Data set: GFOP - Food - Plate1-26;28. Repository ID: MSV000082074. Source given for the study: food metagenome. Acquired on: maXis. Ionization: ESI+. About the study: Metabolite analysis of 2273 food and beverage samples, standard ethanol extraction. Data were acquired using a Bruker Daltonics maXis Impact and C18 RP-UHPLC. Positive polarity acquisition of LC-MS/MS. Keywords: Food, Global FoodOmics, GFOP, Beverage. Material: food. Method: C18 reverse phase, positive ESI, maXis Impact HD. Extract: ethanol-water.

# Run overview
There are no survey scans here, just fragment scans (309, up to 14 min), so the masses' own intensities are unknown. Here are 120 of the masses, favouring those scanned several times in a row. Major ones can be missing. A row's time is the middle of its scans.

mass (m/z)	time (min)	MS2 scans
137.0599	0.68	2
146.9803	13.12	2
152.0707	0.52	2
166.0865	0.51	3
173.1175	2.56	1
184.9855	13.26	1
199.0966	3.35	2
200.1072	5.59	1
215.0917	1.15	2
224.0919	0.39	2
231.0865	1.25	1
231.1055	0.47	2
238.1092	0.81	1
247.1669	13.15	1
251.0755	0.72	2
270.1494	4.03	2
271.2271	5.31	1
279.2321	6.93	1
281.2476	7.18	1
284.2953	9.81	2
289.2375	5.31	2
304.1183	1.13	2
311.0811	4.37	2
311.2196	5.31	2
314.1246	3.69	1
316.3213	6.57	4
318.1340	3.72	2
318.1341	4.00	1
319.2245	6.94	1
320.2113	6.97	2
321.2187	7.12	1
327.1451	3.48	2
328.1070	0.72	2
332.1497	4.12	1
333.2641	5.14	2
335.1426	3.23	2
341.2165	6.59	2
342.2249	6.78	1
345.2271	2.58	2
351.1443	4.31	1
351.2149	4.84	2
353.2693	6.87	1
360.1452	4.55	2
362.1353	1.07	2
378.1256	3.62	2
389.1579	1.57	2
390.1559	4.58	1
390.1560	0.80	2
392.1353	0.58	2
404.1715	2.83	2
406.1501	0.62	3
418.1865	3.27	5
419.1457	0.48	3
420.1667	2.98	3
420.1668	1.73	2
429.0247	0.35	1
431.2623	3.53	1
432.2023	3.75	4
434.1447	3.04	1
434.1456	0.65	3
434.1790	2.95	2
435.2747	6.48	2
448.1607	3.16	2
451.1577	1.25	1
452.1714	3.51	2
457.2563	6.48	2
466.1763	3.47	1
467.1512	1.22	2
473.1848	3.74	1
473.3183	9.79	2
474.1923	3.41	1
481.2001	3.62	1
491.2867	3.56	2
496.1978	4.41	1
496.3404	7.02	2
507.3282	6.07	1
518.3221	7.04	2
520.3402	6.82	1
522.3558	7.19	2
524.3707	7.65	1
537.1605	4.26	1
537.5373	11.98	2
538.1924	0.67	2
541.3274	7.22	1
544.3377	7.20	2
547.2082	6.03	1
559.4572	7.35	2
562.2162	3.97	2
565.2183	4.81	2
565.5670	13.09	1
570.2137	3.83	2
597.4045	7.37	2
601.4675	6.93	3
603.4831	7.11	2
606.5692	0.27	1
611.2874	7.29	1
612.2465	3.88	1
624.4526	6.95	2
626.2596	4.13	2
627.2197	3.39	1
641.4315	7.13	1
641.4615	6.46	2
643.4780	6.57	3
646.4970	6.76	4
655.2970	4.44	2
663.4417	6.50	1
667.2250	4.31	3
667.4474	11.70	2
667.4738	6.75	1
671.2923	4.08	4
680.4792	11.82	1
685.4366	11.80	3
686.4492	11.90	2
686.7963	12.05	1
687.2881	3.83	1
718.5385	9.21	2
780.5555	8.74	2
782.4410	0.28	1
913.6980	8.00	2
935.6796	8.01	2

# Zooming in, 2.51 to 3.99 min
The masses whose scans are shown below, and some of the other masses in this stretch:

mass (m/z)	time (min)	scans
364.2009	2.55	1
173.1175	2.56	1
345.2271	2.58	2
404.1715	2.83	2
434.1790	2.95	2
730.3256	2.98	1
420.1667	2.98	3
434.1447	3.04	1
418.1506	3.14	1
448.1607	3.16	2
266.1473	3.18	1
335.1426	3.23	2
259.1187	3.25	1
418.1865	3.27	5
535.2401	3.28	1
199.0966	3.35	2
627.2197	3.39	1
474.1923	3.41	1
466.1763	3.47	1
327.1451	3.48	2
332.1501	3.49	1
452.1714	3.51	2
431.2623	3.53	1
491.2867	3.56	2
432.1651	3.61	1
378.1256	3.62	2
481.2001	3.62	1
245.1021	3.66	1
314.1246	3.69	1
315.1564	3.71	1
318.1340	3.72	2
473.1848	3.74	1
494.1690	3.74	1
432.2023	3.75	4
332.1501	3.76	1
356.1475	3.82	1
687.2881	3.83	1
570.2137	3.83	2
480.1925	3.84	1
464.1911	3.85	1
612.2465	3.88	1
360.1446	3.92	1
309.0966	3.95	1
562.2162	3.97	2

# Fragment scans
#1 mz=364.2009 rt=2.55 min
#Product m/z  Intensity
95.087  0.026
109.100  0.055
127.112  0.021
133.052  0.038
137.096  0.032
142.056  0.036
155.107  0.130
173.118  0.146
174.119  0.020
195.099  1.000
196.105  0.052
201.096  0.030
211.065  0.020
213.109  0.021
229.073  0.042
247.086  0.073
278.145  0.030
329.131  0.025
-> By mass alone: 173.118 C9H17O3+, 155.107 C9H15O2+. No formula scored well. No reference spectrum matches.

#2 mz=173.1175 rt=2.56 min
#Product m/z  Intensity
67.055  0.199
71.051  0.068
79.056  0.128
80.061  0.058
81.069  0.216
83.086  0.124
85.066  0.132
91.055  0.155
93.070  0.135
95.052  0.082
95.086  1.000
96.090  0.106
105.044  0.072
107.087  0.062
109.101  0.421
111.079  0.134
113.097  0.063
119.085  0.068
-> Ion C9H17O3+, likely [M+H]+ of C9H16O3; structure open.
Peak formulas, by exact mass: m/z 119.085 C9H11+; m/z 109.101 C8H13+; m/z 95.086 C7H11+; m/z 93.070 C7H9+; m/z 91.055 C7H7+; m/z 85.066 C5H9O+; m/z 83.086 C6H11+; m/z 81.069 C6H9+; m/z 67.055 C5H7+

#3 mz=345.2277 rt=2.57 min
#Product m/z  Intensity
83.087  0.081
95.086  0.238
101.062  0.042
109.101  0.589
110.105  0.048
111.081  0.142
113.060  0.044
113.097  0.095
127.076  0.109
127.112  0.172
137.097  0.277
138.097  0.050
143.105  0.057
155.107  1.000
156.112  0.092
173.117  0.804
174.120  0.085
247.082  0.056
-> Elutes with scan 2, and together they fit one molecule, C9H16O3, as [M+H]+ there and [2M+H]+ here. That would make the ion C18H33O6+.
Peak formulas, by exact mass: m/z 173.117 C9H17O3+; m/z 155.107 C9H15O2+; m/z 137.097 C9H13O+; m/z 127.112 C8H15O+; m/z 127.076 C7H11O2+; m/z 113.097 C7H13O+; m/z 113.060 C6H9O2+; m/z 111.081 C7H11O+; m/z 109.101 C8H13+; m/z 95.086 C7H11+

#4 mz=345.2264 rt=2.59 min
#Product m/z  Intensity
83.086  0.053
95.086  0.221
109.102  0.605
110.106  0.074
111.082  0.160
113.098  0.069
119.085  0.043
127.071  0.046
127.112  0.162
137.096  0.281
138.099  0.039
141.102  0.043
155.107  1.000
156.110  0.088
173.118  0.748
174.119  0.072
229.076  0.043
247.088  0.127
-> Appears at about the same time as scan 2, and the two masses fit one molecule, C9H16O3, as [M+H]+ there and [2M+H]+ here. The ion is then C18H33O6+.
Peak formulas, by exact mass: m/z 173.118 C9H17O3+; m/z 155.107 C9H15O2+; m/z 137.096 C9H13O+; m/z 127.112 C8H15O+; m/z 119.085 C9H11+; m/z 109.102 C8H13+; m/z 95.086 C7H11+; m/z 83.086 C6H11+

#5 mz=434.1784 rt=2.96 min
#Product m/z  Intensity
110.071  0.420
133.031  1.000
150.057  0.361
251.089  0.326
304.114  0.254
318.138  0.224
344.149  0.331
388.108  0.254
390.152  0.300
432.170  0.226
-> Neutral losses: C12H20O10 to 110.071. By mass alone: 110.071 C5H8N3+. Commonly read as 110.071 (histidine immonium), though other structures fit. No formula scored well. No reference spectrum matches.

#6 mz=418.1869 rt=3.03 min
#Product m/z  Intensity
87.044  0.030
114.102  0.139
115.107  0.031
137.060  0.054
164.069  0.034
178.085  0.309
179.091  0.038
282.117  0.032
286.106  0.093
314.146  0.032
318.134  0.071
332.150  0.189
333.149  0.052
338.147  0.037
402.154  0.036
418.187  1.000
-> By mass alone: 137.060 C8H9O2+, 87.044 C4H7O2+. No formula scored well. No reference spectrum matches.

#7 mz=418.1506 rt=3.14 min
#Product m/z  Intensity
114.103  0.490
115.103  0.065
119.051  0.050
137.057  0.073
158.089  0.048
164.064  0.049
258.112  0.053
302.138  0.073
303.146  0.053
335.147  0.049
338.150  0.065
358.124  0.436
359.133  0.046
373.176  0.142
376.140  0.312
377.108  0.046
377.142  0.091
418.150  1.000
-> Neutral losses: C2H2O to 376.140. By mass alone: 114.103 C5H12N3+. No formula scored well. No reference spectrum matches.

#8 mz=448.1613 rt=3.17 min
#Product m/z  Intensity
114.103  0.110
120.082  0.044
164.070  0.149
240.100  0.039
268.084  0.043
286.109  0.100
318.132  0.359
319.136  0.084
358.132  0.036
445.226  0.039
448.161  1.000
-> Neutral losses: C6H10O5 to 286.109. By mass alone: 114.103 C5H12N3+. No formula scored well. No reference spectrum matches.

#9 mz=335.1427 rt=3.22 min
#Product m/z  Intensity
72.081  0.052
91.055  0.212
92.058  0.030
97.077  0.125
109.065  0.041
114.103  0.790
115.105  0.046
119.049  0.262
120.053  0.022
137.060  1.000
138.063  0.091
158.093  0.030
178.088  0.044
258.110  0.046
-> By mass alone: 137.060 C8H9O2+, 114.103 C5H12N3+, 91.055 C7H7+, 72.081 C4H10N+. Commonly read as 91.055 (benzyl or tropylium), though other structures fit. No formula scored well. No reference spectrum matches.

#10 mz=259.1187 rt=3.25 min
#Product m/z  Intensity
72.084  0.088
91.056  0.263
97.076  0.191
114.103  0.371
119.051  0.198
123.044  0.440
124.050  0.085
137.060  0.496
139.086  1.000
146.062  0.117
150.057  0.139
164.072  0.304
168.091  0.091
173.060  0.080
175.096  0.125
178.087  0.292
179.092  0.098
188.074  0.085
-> By mass alone: 137.060 C8H9O2+, 123.044 C7H7O2+, 114.103 C5H12N3+, 97.076 C5H9N2+. No formula scored well. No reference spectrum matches.

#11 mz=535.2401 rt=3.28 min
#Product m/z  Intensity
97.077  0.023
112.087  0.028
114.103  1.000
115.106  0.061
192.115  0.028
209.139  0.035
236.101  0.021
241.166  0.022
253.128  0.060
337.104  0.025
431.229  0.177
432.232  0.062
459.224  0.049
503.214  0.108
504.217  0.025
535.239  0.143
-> Neutral losses: CH4O to 503.214. By mass alone: 114.103 C5H12N3+. No formula scored well. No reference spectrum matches.

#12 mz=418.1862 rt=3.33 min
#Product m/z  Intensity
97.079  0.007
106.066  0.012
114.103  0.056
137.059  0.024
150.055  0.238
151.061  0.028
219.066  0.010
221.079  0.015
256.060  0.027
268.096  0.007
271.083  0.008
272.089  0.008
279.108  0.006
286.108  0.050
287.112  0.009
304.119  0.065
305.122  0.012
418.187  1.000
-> By mass alone: 114.103 C5H12N3+, 106.066 C7H8N+. No formula scored well. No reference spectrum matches.

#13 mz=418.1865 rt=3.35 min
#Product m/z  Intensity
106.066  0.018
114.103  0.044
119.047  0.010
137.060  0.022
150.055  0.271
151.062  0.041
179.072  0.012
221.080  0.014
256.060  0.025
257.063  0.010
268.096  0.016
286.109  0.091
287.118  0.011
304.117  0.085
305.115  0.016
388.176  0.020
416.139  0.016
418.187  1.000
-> By mass alone: 151.062 C6H7N4O+, 114.103 C5H12N3+, 106.066 C7H8N+. No formula scored well. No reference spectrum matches.

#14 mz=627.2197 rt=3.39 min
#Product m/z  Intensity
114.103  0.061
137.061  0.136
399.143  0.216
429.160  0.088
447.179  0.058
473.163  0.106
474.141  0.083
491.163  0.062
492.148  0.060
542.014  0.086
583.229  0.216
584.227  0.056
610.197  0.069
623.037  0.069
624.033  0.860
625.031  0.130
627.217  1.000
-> Neutral losses: CO2 to 583.229. By mass alone: 114.103 C5H12N3+. No formula scored well. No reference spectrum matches.

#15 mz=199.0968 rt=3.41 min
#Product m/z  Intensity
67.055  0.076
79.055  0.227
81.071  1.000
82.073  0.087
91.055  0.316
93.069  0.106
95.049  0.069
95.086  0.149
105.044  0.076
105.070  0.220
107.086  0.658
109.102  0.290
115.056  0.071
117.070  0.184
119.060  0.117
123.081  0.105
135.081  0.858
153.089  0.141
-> Ion C10H15O4+, likely [M+H]+ of C10H14O4; structure open.
Peak formulas, by exact mass: m/z 135.081 C9H11O+; m/z 123.081 C8H11O+; m/z 117.070 C9H9+; m/z 109.102 C8H13+; m/z 107.086 C8H11+; m/z 105.070 C8H9+; m/z 95.086 C7H11+; m/z 95.049 C6H7O+; m/z 91.055 C7H7+; m/z 81.071 C6H9+; m/z 79.055 C6H7+; m/z 67.055 C5H7+

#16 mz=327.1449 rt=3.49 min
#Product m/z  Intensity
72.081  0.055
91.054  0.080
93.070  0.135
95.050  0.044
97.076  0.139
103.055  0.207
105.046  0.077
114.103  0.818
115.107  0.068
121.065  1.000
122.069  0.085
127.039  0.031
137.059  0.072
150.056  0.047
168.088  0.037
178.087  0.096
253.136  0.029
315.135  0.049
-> By mass alone: 121.065 C8H9O+, 97.076 C5H9N2+, 93.070 C7H9+, 91.054 C7H7+, 72.081 C4H10N+. No formula scored well. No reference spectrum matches.

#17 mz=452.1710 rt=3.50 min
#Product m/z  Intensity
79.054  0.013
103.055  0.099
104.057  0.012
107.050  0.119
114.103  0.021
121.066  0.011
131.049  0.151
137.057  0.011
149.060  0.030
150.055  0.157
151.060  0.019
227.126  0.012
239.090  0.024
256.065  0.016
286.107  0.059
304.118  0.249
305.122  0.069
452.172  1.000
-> By mass alone: 107.050 C7H7O+, 103.055 C8H7+, 79.054 C6H7+. No formula scored well. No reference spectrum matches. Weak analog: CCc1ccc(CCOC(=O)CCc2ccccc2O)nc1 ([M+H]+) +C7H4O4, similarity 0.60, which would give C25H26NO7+.

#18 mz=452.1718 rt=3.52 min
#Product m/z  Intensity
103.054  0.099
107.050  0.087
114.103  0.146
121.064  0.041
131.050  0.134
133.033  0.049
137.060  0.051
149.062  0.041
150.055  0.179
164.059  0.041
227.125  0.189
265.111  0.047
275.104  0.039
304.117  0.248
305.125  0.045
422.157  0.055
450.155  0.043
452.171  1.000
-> By mass alone: 137.060 C8H9O2+, 114.103 C5H12N3+, 107.050 C7H7O+. No formula scored well. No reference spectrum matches.

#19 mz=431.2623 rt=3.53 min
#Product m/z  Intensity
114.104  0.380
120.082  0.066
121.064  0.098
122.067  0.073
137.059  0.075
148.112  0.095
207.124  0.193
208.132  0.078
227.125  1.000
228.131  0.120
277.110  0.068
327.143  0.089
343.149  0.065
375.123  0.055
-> By mass alone: 148.112 C10H14N+, 120.082 C8H10N+. No formula scored well. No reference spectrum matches.

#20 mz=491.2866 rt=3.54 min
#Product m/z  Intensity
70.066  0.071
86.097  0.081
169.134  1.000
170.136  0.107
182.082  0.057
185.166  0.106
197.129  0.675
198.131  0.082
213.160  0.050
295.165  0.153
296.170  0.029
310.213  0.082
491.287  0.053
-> Ion C25H39N4O6+, likely [M+H]+ of C25H38N4O6; structure open. Likely class: Polypeptides.
Ranked candidates for C25H38N4O6 [M+H]+: CCC(C)C(NC(=O)C(NC(=O)C1CCCN1)C(C)C)C(=O)NC(Cc1ccc(O)cc1)C(=O)O (in silico) (0.08); CC(C)CC(NC(=O)C(NC(=O)C1CCCN1)C(C)C)C(=O)NC(Cc1ccc(O)cc1)C(=O)O (in silico) (0.07); other (0.85)
Peak formulas, by exact mass: m/z 491.287 precursor; m/z 310.213 C16H28N3O3+; m/z 295.165 C15H23N2O4+; m/z 213.160 C11H21N2O2+; m/z 197.129 C10H17N2O2+; m/z 185.166 C10H21N2O+; m/z 182.082 C9H12NO3+; m/z 169.134 C9H17N2O+; m/z 86.097 C5H12N+

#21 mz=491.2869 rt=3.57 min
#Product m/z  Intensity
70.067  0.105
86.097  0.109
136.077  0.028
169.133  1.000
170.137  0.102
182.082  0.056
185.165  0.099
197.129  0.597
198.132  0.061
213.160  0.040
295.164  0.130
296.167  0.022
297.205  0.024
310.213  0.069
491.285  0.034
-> Ion C25H39N4O6+, likely [M+H]+ of C25H38N4O6; structure open.
Ranked candidates for C25H38N4O6 [M+H]+: CCC(C)C(NC(=O)C(NC(=O)C1CCCN1)C(C)C)C(=O)NC(Cc1ccc(O)cc1)C(=O)O (in silico) (0.08); CC(C)CC(NC(=O)C(NC(=O)C1CCCN1)C(C)C)C(=O)NC(Cc1ccc(O)cc1)C(=O)O (in silico) (0.07); other (0.85)
Peak formulas, by exact mass: m/z 491.285 precursor; m/z 310.213 C16H28N3O3+; m/z 213.160 C11H21N2O2+; m/z 197.129 C10H17N2O2+; m/z 185.165 C10H21N2O+; m/z 182.082 C9H12NO3+; m/z 169.133 C9H17N2O+; m/z 86.097 C5H12N+

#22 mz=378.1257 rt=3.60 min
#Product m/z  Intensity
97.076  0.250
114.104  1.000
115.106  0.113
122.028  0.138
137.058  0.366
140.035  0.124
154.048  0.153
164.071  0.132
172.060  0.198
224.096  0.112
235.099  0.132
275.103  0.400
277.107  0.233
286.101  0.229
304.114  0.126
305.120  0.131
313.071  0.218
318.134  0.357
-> By mass alone: 140.035 C6H6NO3+, 97.076 C5H9N2+. No formula scored well. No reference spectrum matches.

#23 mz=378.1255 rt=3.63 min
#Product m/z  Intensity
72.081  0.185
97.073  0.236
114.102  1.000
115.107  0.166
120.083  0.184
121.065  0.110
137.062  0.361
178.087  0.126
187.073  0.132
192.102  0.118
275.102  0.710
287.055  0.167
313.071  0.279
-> By mass alone: 121.065 C8H9O+, 114.102 C5H12N3+, 72.081 C4H10N+. No formula scored well. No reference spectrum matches.

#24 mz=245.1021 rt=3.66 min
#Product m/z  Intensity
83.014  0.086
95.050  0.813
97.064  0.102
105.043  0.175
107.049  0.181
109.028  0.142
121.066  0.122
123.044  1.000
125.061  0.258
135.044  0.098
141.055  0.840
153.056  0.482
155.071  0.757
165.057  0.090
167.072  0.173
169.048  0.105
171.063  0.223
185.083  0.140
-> The ion is C11H17O6+. Another ion of the same compound would help confirm this.
Peak formulas, by exact mass: m/z 155.071 C8H11O3+; m/z 153.056 C8H9O3+; m/z 141.055 C7H9O3+; m/z 135.044 C8H7O2+; m/z 123.044 C7H7O2+; m/z 109.028 C6H5O2+; m/z 107.049 C7H7O+; m/z 97.064 C6H9O+; m/z 95.050 C6H7O+; m/z 83.014 C4H3O2+

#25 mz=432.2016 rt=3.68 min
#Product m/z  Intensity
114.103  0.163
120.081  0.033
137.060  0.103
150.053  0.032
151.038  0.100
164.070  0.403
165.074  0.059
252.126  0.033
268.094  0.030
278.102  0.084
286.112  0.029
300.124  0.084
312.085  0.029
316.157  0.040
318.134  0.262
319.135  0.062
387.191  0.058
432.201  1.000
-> By mass alone: 137.060 C8H9O2+, 120.081 C8H10N+, 114.103 C5H12N3+. No formula scored well. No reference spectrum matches.

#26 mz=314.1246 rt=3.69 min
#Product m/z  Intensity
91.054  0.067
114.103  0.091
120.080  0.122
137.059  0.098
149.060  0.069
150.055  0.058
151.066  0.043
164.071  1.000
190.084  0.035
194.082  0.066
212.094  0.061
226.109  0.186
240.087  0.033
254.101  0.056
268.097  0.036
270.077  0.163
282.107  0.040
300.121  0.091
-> By mass alone: 91.054 C7H7+. Formula candidates: C14H20NO7+, score 0.17. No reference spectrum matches.

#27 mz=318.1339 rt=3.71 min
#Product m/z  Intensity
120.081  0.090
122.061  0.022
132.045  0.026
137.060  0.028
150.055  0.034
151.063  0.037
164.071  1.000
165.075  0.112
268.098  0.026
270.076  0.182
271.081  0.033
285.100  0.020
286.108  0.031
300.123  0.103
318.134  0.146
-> Best ion formula, uncertain: C17H20NO5+.
Peak formulas, by exact mass: m/z 318.134 precursor; m/z 300.123 C17H18NO4+; m/z 270.076 C15H12NO4+; m/z 164.071 C9H10NO2+; m/z 120.081 C8H10N+

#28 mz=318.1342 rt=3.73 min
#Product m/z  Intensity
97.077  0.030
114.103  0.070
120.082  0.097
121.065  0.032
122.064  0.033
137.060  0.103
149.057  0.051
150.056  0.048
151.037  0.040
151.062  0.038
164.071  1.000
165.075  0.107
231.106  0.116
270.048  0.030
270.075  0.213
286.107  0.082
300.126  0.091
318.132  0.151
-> Best ion formula, uncertain: C17H20NO5+.
Peak formulas, by exact mass: m/z 318.132 precursor; m/z 286.107 C16H16NO4+; m/z 270.075 C15H12NO4+; m/z 164.071 C9H10NO2+; m/z 137.060 C8H9O2+; m/z 120.082 C8H10N+

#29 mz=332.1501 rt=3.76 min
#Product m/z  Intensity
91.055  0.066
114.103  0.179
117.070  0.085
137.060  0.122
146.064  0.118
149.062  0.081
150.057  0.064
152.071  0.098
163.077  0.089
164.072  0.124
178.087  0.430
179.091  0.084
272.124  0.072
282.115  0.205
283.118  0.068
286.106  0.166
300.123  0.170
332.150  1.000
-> By mass alone: 152.071 C8H10NO2+, 137.060 C8H9O2+, 117.070 C9H9+, 114.103 C5H12N3+. No formula scored well. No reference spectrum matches.

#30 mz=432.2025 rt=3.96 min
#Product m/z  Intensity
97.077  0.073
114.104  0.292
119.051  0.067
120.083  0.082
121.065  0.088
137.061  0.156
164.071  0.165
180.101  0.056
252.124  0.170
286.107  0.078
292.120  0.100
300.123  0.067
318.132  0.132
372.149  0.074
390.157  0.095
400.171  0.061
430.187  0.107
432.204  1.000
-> Neutral losses: C3H6 to 390.157. By mass alone: 121.065 C8H9O+. No formula scored well. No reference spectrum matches.

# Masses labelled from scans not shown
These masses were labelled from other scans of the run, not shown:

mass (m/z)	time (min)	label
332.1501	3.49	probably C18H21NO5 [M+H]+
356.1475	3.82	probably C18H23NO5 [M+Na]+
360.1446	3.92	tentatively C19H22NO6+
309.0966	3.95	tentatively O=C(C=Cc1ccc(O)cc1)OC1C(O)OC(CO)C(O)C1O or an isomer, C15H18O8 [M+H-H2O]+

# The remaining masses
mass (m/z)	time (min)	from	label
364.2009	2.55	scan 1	unknown
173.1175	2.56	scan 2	probably C9H16O3 [M+H]+
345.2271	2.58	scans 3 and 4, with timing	probably [2M+H]+ of the molecule that gives 173.1175 (C9H16O3)
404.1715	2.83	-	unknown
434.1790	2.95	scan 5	unknown
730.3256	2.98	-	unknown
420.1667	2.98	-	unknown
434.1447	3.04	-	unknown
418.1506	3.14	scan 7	unknown
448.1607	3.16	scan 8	unknown
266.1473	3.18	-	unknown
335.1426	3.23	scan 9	unknown
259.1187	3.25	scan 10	unknown
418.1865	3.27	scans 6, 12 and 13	unknown
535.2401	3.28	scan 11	unknown
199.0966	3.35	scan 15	probably C10H14O4 [M+H]+
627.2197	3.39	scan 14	unknown
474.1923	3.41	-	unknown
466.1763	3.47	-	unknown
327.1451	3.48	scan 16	unknown
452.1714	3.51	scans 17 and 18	unknown
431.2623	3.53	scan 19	unknown
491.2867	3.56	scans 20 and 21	probably C25H38N4O6 [M+H]+
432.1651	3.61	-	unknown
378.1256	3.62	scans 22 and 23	unknown
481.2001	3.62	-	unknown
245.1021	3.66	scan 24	probably C11H17O6+
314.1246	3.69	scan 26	unknown
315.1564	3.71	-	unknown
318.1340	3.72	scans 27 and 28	tentatively C17H20NO5+
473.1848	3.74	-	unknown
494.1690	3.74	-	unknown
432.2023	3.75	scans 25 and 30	unknown
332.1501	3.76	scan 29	unknown
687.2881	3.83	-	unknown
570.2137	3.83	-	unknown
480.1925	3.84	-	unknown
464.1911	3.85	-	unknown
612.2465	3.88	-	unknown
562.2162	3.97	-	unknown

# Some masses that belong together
- At 2.56 min, 2 masses probably come from one molecule, C9H16O3: 173.1175 [M+H]+ and 345.2271 [2M+H]+.